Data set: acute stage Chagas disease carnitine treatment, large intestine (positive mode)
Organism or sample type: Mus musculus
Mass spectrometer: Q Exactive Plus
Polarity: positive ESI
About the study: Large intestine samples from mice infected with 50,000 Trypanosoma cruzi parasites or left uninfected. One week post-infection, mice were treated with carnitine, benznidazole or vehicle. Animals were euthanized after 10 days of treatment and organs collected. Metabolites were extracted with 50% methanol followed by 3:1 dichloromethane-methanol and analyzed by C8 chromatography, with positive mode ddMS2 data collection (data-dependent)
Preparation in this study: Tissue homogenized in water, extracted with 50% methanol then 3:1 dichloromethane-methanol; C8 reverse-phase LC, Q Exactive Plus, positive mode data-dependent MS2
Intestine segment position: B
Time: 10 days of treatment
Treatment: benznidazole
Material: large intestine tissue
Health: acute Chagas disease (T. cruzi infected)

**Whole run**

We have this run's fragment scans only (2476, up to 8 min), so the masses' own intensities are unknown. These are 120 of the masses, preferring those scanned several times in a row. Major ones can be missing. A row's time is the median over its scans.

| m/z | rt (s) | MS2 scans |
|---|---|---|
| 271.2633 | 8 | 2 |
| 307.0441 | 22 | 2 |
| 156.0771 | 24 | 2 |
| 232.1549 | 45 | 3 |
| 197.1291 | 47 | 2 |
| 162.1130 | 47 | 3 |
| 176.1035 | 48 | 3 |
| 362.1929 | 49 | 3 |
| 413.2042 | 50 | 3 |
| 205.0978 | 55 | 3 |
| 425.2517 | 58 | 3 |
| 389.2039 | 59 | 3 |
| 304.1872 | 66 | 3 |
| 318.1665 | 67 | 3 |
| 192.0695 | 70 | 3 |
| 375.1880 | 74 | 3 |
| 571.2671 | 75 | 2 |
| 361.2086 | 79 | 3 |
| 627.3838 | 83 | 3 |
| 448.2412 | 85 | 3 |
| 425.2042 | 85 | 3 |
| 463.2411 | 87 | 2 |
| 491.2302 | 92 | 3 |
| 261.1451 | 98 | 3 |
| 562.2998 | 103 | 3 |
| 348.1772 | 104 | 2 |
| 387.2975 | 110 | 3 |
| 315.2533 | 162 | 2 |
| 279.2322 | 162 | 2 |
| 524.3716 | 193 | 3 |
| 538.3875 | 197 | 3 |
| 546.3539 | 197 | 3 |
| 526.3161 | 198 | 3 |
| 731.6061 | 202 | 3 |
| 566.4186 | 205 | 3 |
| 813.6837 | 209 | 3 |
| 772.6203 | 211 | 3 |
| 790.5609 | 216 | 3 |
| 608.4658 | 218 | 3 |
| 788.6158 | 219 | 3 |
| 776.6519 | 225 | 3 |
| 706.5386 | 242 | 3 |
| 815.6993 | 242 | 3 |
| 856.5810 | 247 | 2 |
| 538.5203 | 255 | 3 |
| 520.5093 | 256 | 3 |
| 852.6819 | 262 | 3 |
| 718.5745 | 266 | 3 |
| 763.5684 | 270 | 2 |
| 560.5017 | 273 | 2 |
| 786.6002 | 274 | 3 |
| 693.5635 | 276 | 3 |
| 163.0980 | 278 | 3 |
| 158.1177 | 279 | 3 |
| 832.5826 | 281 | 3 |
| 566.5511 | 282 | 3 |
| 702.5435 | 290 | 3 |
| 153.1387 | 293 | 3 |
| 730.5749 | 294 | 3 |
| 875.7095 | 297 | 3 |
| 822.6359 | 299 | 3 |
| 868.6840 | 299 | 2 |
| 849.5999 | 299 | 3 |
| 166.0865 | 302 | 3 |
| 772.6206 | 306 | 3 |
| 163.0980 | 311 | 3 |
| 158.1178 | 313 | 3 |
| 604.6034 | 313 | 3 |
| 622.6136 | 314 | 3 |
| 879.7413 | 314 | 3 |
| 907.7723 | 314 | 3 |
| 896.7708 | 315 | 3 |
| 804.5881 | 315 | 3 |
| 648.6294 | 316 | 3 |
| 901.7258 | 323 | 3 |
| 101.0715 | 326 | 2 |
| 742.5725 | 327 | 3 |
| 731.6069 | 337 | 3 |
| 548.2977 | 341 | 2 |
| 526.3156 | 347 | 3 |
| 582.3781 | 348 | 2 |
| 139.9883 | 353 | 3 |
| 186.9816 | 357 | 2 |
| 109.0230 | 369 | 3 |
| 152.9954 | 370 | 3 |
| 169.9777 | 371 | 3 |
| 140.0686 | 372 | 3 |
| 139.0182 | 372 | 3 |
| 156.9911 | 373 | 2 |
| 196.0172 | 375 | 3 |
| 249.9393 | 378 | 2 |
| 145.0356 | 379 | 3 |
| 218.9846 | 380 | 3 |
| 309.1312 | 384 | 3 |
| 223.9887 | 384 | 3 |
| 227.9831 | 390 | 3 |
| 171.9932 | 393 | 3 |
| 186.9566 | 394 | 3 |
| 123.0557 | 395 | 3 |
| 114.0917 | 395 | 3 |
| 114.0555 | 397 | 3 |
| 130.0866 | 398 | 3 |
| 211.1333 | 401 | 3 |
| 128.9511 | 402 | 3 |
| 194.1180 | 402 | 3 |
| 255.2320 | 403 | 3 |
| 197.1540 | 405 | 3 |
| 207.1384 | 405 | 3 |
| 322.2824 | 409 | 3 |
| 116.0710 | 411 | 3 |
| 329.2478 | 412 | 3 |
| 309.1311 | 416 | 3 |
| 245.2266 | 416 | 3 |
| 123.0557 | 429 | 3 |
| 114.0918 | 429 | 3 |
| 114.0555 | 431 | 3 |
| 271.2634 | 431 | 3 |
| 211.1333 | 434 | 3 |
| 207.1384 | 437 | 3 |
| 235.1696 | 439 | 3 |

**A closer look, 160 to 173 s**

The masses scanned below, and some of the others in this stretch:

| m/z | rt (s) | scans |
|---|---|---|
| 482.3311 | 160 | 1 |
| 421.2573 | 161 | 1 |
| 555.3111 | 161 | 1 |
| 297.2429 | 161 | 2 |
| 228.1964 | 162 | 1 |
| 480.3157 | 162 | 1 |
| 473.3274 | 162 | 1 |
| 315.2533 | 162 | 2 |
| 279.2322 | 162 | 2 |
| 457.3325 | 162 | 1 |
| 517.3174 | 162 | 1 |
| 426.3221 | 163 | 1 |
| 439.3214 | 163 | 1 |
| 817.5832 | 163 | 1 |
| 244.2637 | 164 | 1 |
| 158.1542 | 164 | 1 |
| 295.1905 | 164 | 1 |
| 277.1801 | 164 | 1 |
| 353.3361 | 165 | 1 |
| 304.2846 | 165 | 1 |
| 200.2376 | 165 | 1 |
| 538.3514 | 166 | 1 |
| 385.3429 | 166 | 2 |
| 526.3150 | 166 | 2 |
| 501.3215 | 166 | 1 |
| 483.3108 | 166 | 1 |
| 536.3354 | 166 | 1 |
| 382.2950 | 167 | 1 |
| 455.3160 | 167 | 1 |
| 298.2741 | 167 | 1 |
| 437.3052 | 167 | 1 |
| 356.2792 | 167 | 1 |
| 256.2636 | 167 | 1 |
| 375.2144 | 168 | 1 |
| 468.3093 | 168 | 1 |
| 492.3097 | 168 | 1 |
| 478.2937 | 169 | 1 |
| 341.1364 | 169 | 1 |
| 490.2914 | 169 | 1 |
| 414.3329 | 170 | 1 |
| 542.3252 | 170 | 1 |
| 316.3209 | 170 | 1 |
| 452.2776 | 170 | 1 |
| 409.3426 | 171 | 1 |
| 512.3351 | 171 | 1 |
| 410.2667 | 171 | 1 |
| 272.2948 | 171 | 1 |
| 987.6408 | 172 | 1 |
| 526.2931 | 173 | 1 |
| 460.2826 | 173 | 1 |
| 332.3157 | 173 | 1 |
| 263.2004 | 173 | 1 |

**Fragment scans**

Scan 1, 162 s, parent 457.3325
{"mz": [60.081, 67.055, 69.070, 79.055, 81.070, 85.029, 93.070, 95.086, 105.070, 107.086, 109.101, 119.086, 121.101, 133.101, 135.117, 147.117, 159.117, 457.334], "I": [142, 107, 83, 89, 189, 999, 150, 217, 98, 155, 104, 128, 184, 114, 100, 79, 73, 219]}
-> Ion formula C29H45O4+; adduct and structure open.
Assigned peaks:
67.055 C5H7+
69.070 C5H9+
79.055 C6H7+
81.070 C6H9+
85.029 C4H5O2+
93.070 C7H9+
95.086 C7H11+
105.070 C8H9+
107.086 C8H11+
109.101 C8H13+
119.086 C9H11+
121.101 C9H13+
133.101 C10H13+
135.117 C10H15+
147.117 C11H15+
159.117 C12H15+
457.334 precursor

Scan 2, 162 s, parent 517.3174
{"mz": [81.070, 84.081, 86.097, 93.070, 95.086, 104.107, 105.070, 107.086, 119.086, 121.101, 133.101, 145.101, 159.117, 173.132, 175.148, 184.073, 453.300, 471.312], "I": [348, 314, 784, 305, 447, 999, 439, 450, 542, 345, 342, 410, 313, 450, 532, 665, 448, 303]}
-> Precursor loses CH2O2 to 471.312. Low-mass fragments fit 173.132 C13H17+, 159.117 C12H15+, 145.101 C11H13+, 133.101 C10H13+, 121.101 C9H13+, 119.086 C9H11+, 107.086 C8H11+, 105.070 C8H9+, 104.107 C5H14NO+, 95.086 C7H11+, 93.070 C7H9+, 86.097 C5H12N+, 84.081 C5H10N+, 81.070 C6H9+. Often a marker: 104.107 (choline), 84.081 (lysine or pipecolate immonium); isomers are possible.

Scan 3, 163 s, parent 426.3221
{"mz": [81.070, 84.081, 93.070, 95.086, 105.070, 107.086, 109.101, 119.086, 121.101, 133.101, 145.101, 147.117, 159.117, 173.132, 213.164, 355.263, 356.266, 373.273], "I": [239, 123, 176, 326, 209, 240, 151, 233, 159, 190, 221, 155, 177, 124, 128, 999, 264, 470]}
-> Ion formula C24H44NO5+; adduct and structure open. Likely class: Steroids and steroid derivatives.
Assigned peaks:
81.070 C6H9+
93.070 C7H9+
95.086 C7H11+
105.070 C8H9+
107.086 C8H11+
109.101 C8H13+
119.086 C9H11+
121.101 C9H13+
133.101 C10H13+
145.101 C11H13+
147.117 C11H15+
159.117 C12H15+
173.132 C13H17+
213.164 C16H21+
355.263 C24H35O2+
373.273 C24H37O3+ (loss of 2 H2O + NH3)

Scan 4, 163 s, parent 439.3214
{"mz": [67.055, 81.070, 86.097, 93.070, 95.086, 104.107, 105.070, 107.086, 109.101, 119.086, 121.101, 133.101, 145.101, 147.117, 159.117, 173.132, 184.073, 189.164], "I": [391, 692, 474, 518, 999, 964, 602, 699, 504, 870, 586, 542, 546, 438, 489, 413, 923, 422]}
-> Low-mass fragments fit 173.132 C13H17+, 159.117 C12H15+, 147.117 C11H15+, 145.101 C11H13+, 133.101 C10H13+, 121.101 C9H13+, 119.086 C9H11+, 109.101 C8H13+, 107.086 C8H11+, 105.070 C8H9+, 104.107 C5H14NO+, 95.086 C7H11+, 93.070 C7H9+, 86.097 C5H12N+, 81.070 C6H9+, 67.055 C5H7+. Often a marker: 104.107 (choline); isomers are possible.

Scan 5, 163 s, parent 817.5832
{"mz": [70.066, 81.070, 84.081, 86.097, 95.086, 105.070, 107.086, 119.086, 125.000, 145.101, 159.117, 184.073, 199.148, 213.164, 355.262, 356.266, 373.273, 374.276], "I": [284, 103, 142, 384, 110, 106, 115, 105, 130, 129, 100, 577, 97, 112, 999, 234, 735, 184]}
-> Low-mass fragments fit 159.117 C12H15+, 145.101 C11H13+, 119.086 C9H11+, 107.086 C8H11+, 105.070 C8H9+, 95.086 C7H11+, 86.097 C5H12N+, 84.081 C5H10N+, 81.070 C6H9+, 70.066 C4H8N+. Often a marker: 70.066 (proline immonium); isomers are possible.

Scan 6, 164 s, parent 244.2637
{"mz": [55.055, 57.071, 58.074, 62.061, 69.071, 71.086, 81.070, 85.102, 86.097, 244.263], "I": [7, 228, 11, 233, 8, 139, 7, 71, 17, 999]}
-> Ion formula C15H34NO+; adduct and structure open.
Assigned peaks:
57.071 C4H9+ (loss of C11H25NO)
62.061 C2H8NO+ (loss of C13H26)
71.086 C5H11+ (loss of C10H23NO)
85.102 C6H13+ (loss of C9H21NO)
86.097 C5H12N+ (loss of C10H22O)
244.263 precursor

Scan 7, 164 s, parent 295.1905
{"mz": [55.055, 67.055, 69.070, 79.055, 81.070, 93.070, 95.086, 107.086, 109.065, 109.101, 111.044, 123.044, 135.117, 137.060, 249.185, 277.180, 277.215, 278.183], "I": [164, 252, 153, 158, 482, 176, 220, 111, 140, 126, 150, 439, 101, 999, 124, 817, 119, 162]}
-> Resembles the [M+H-2H2O]+ spectrum of FA 18:2;O3 (m/z 293.2111); the precursor differs by +O -CH2. (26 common, 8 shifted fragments) That gives C17H27O4+. Treat the relationship as a lead only.
Assigned peaks:
55.055 C4H7+
67.055 C5H7+
69.070 C5H9+
79.055 C6H7+
81.070 C6H9+
93.070 C7H9+
95.086 C7H11+
107.086 C8H11+ (loss of C9H16O4)
109.065 C7H9O+ (loss of C10H18O3)
109.101 C8H13+ (loss of C9H14O4)
111.044 C6H7O2+ (loss of C11H20O2)
123.044 C7H7O2+ (loss of C10H20O2)
135.117 C10H15+ (loss of C7H12O4)
137.060 C8H9O2+ (loss of C9H18O2)
249.185 C16H25O2+ (loss of CH2O2)
277.180 C17H25O3+ (loss of H2O)

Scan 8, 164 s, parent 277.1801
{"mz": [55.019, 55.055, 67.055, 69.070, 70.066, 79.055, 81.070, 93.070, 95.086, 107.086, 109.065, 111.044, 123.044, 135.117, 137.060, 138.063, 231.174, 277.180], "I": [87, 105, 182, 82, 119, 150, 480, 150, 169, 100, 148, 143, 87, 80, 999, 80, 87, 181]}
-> Formula only (level 4): ion C17H25O3+; adduct uncertain.
Assigned peaks:
55.019 C3H3O+
55.055 C4H7+
67.055 C5H7+
69.070 C5H9+
79.055 C6H7+ (loss of C11H18O3)
81.070 C6H9+ (loss of C11H16O3)
93.070 C7H9+ (loss of C10H16O3)
95.086 C7H11+ (loss of C10H14O3)
107.086 C8H11+ (loss of C9H14O3)
109.065 C7H9O+ (loss of C10H16O2)
111.044 C6H7O2+ (loss of C11H18O)
123.044 C7H7O2+ (loss of C10H18O)
135.117 C10H15+ (loss of C7H10O3)
137.060 C8H9O2+ (loss of C9H16O)
231.174 C16H23O+ (loss of CH2O2)
277.180 precursor

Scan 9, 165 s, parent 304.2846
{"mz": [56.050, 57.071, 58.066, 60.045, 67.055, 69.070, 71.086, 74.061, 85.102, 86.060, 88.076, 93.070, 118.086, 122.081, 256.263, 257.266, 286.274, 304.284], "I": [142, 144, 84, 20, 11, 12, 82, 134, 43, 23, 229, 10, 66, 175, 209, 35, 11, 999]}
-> Ion formula C17H38NO3+; adduct and structure open. Likely class: Organonitrogen compounds.
Assigned peaks:
56.050 C3H6N+
57.071 C4H9+
58.066 C3H8N+
60.045 C2H6NO+
67.055 C5H7+
69.070 C5H9+
71.086 C5H11+
74.061 C3H8NO+
85.102 C6H13+
86.060 C4H8NO+
88.076 C4H10NO+
93.070 C7H9+
118.086 C5H12NO2+ (loss of C12H26O)
122.081 C4H12NO3+ (loss of C13H26)
256.263 C16H34NO+ (loss of CH4O2)
286.274 C17H36NO2+ (loss of H2O)
304.284 precursor

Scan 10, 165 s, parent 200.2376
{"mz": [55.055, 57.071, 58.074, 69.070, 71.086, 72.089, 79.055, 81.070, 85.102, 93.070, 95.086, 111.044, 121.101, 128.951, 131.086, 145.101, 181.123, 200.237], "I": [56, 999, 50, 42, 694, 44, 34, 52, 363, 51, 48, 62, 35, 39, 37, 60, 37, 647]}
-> Ion formula C13H30N+; adduct and structure open.
Assigned peaks:
55.055 C4H7+
57.071 C4H9+ (loss of C9H21N)
69.070 C5H9+
71.086 C5H11+ (loss of C8H19N)
85.102 C6H13+ (loss of C7H17N)
200.237 precursor

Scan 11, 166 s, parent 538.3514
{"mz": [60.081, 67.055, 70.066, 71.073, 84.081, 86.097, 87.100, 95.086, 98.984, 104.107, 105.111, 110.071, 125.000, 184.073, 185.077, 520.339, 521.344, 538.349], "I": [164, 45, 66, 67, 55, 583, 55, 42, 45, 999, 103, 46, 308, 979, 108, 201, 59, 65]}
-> Probably LPC 18:1;O, C26H52NO8P, as [M+H]+.
Assigned peaks:
60.081 C3H10N+
67.055 C5H7+
70.066 C4H8N+
84.081 C5H10N+
86.097 C5H12N+
95.086 C7H11+
98.984 H4O4P+
104.107 C5H14NO+
125.000 C2H6O4P+
184.073 C5H15NO4P+
520.339 C26H51NO7P+ (loss of H2O)
538.349 precursor

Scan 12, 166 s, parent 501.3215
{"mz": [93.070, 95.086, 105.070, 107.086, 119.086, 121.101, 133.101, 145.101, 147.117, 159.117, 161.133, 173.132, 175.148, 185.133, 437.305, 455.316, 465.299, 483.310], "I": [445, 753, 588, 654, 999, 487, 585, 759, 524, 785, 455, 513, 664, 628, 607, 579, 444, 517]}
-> Precursor loses CH2O2 to 455.316, CH2O2 + H2O to 437.305. Low-mass fragments fit 173.132 C13H17+, 161.133 C12H17+, 159.117 C12H15+, 147.117 C11H15+, 145.101 C11H13+, 133.101 C10H13+, 121.101 C9H13+, 119.086 C9H11+, 107.086 C8H11+, 105.070 C8H9+, 95.086 C7H11+, 93.070 C7H9+.

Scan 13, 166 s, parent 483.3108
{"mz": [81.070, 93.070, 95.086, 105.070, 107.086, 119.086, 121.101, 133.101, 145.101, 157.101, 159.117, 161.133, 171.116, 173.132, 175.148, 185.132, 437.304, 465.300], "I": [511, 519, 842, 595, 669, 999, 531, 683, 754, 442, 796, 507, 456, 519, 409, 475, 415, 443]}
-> Ion formula C30H43O5+; adduct and structure open.
Assigned peaks:
81.070 C6H9+
93.070 C7H9+
95.086 C7H11+
105.070 C8H9+
107.086 C8H11+
119.086 C9H11+
121.101 C9H13+
133.101 C10H13+
145.101 C11H13+
157.101 C12H13+
159.117 C12H15+
161.133 C12H17+
171.116 C13H15+
173.132 C13H17+
175.148 C13H19+
185.132 C14H17+
465.300 C30H41O4+ (loss of H2O)

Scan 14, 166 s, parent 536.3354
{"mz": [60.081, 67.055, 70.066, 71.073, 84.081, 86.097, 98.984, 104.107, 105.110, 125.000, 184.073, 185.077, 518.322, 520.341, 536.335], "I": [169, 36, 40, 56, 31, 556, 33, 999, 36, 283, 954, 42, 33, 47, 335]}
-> C26H51NO8P+; most likely C26H50NO8P as [M+H]+. No structure assigned. Likely class: Glycerophospholipids.
Assigned peaks:
60.081 C3H10N+
70.066 C4H8N+
86.097 C5H12N+
104.107 C5H14NO+
125.000 C2H6O4P+
184.073 C5H15NO4P+
536.335 precursor

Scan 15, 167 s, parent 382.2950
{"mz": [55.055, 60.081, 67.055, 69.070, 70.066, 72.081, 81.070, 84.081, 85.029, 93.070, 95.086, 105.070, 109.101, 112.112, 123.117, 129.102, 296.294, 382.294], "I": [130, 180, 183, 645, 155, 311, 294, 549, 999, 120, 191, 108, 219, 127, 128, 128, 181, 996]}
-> Ion formula C22H40NO4+; adduct and structure open.
Assigned peaks:
55.055 C4H7+
60.081 C3H10N+
67.055 C5H7+
69.070 C5H9+
70.066 C4H8N+
72.081 C4H10N+
81.070 C6H9+
84.081 C5H10N+
85.029 C4H5O2+
93.070 C7H9+
95.086 C7H11+
105.070 C8H9+
109.101 C8H13+
112.112 C7H14N+
123.117 C9H15+
296.294 C19H38NO+ (loss of C3H2O3)
382.294 precursor

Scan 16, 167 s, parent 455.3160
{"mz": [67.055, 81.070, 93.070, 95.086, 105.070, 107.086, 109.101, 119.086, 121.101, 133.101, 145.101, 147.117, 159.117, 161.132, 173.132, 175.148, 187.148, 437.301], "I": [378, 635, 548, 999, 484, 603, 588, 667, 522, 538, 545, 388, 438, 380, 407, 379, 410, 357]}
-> Low-mass fragments fit 173.132 C13H17+, 161.132 C12H17+, 159.117 C12H15+, 147.117 C11H15+, 145.101 C11H13+, 133.101 C10H13+, 121.101 C9H13+, 119.086 C9H11+, 109.101 C8H13+, 107.086 C8H11+, 105.070 C8H9+, 95.086 C7H11+, 93.070 C7H9+, 81.070 C6H9+, 67.055 C5H7+.

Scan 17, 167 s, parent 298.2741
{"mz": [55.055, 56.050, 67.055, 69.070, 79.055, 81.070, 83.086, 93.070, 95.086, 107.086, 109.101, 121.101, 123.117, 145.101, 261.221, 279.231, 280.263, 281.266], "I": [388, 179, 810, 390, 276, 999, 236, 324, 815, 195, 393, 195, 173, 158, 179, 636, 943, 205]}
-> Ion formula C18H36NO2+; adduct and structure open.
Assigned peaks:
55.055 C4H7+
56.050 C3H6N+
67.055 C5H7+
69.070 C5H9+
79.055 C6H7+
81.070 C6H9+
83.086 C6H11+
93.070 C7H9+
95.086 C7H11+
107.086 C8H11+
109.101 C8H13+ (loss of C10H23NO2)
121.101 C9H13+
123.117 C9H15+ (loss of C9H21NO2)
145.101 C11H13+

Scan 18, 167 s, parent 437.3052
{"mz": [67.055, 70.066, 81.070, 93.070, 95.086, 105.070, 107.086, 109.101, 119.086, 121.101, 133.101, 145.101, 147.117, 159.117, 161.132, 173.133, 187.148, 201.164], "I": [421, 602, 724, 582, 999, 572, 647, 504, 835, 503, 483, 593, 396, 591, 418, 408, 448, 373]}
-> Low-mass fragments fit 173.133 C13H17+, 161.132 C12H17+, 159.117 C12H15+, 147.117 C11H15+, 145.101 C11H13+, 133.101 C10H13+, 121.101 C9H13+, 119.086 C9H11+, 109.101 C8H13+, 107.086 C8H11+, 105.070 C8H9+, 95.086 C7H11+, 93.070 C7H9+, 81.070 C6H9+, 70.066 C4H8N+, 67.055 C5H7+. Often a marker: 70.066 (proline immonium); isomers are possible.

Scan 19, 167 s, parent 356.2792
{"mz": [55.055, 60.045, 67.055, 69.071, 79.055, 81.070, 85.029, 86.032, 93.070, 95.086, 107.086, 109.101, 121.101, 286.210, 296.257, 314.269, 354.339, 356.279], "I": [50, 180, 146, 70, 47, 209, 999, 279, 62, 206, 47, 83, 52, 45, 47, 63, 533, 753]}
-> Ion formula probably C20H38NO4+.
Assigned peaks:
55.055 C4H7+
60.045 C2H6NO+
67.055 C5H7+
69.071 C5H9+
79.055 C6H7+
81.070 C6H9+
85.029 C4H5O2+
93.070 C7H9+
95.086 C7H11+
107.086 C8H11+
109.101 C8H13+
121.101 C9H13+
314.269 C18H36NO3+ (loss of C2H2O)
356.279 precursor

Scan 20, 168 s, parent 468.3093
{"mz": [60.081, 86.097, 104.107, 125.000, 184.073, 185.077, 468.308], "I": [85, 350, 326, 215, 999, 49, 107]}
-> lysophosphatidylcholine; LPC 14:0; C22H46NO7P; [M+H]+.
Assigned peaks:
60.081 C3H10N+
86.097 C5H12N+
104.107 C5H14NO+
125.000 C2H6O4P+
184.073 C5H15NO4P+
468.308 precursor

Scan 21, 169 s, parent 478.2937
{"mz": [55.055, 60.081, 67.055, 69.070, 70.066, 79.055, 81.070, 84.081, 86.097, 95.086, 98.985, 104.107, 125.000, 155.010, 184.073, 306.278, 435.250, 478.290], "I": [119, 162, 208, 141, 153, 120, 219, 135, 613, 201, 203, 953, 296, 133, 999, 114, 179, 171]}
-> Ion formula C23H45NO7P+; adduct and structure open. Likely class: Glycerophospholipids.
Assigned peaks:
55.055 C4H7+
60.081 C3H10N+
67.055 C5H7+
69.070 C5H9+
70.066 C4H8N+
79.055 C6H7+
81.070 C6H9+
84.081 C5H10N+
86.097 C5H12N+
95.086 C7H11+
98.985 H4O4P+
104.107 C5H14NO+
125.000 C2H6O4P+
155.010 C3H8O5P+
184.073 C5H15NO4P+
435.250 C21H40O7P+ (loss of C2H5N)
478.290 precursor

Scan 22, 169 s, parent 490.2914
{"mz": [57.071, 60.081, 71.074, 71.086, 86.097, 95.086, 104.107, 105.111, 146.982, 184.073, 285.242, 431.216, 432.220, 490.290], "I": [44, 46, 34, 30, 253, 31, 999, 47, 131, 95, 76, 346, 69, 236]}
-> Elutes with scan 20, and together they fit one molecule, C22H46NO7P, as [M+H]+ there and [M+Na]+ here. C22H46NO7P, seen as [M+Na]+: LPC 14:0. The spectrum gives chain length, not branching or attachment site. Belongs to lysophosphatidylcholine.
Assigned peaks:
57.071 C4H9+
60.081 C3H10N+
71.086 C5H11+
86.097 C5H12N+
95.086 C7H11+
104.107 C5H14NO+
146.982 C2H5NaO4P+
285.242 C17H33O3+
431.216 C19H37NaO7P+ (loss of C3H9N)
490.290 precursor

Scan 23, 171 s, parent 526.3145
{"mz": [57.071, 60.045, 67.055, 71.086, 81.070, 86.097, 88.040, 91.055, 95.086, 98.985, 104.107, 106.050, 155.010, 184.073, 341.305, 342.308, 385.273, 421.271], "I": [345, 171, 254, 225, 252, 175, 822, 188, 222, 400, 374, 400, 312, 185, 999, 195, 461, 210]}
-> Lipid LPS 18:0 (C24H48NO9P, [M+H]+); chains and positions are not fixed.
Assigned peaks:
57.071 C4H9+
60.045 C2H6NO+
67.055 C5H7+
71.086 C5H11+
81.070 C6H9+
86.097 C5H12N+
88.040 C3H6NO2+
91.055 C7H7+
95.086 C7H11+
98.985 H4O4P+
104.107 C5H14NO+
106.050 C3H8NO3+
155.010 C3H8O5P+
184.073 C5H15NO4P+
341.305 C21H41O3+ (loss of C3H8NO6P)
385.273 C18H42O6P+ (loss of C6H7NO3)
421.271 C21H42O6P+ (loss of C3H7NO3)

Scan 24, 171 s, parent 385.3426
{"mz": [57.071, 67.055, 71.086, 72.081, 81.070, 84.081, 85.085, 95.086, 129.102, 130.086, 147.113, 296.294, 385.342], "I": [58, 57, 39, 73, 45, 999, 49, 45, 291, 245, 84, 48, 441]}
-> Putatively Lys-C16:0 (C22H44N2O3, [M+H]+): CCCCCCCCCCCCCCCC(=O)NC(CCCCN)C(=O)O The isomer CCCCCCCCCCCCCCCC(=O)NCCCCC(N)C(=O)O fits about as well. (Organic acids and derivatives > Carboxylic acids and derivatives).
Assigned peaks:
57.071 C4H9+
67.055 C5H7+
71.086 C5H11+
81.070 C6H9+
84.081 C5H10N+
95.086 C7H11+
129.102 C6H13N2O+
130.086 C6H12NO2+
147.113 C6H15N2O2+
385.342 precursor

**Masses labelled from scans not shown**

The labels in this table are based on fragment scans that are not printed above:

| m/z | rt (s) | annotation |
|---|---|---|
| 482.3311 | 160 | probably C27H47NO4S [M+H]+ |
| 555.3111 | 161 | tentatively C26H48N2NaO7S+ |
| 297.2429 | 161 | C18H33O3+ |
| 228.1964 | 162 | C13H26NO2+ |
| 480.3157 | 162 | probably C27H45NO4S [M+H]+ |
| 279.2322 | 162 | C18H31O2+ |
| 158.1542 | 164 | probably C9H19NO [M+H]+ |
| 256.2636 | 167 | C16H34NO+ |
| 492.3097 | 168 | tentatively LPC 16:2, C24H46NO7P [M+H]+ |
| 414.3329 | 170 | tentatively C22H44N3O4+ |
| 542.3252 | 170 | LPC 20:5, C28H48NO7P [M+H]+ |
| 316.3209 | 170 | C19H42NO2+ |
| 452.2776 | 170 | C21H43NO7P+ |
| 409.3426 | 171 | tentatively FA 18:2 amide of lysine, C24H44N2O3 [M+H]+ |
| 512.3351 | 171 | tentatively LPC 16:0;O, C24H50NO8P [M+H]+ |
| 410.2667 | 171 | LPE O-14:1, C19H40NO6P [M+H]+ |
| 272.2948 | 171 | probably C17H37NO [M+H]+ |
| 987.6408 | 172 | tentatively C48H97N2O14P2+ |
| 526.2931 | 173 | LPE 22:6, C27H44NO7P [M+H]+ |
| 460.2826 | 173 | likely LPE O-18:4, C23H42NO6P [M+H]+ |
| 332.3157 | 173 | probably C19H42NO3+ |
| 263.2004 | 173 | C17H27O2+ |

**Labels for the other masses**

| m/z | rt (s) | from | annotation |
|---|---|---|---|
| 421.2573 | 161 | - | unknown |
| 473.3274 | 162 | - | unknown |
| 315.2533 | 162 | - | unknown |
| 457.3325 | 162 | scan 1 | C29H45O4+ |
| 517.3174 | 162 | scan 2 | unknown |
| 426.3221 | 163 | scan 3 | C24H44NO5+ |
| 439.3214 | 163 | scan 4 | unknown |
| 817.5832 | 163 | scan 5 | unknown |
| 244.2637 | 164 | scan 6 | C15H34NO+ |
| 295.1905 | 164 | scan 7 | C17H27O4+ |
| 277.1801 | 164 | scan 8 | C17H25O3+ |
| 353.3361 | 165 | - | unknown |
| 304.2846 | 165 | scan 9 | C17H38NO3+ |
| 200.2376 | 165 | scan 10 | C13H30N+ |
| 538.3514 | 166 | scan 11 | likely LPC 18:1;O, C26H52NO8P [M+H]+ |
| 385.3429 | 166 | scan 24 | putatively Lys-C16:0 or an isomer, C22H44N2O3 [M+H]+ |
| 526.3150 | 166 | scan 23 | LPS 18:0, C24H48NO9P [M+H]+ |
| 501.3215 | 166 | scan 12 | unknown |
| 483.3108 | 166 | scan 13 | C30H43O5+ |
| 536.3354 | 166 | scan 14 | probably C26H50NO8P [M+H]+ |
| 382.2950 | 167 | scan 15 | C22H40NO4+ |
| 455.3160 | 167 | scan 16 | unknown |
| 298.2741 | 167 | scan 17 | C18H36NO2+ |
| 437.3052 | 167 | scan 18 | unknown |
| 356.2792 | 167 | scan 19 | tentatively C20H38NO4+ |
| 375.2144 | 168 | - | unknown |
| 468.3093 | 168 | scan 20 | LPC 14:0, C22H46NO7P [M+H]+ |
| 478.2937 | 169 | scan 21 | C23H45NO7P+ |
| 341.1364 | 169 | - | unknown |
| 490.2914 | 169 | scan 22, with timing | probably [M+Na]+ of the molecule that gives 468.3093 (LPC 14:0) |

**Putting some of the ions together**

- At 168 s, 2 masses probably come from one molecule, LPC 14:0 (C22H46NO7P): 468.3093 [M+H]+ and 490.2914 [M+Na]+.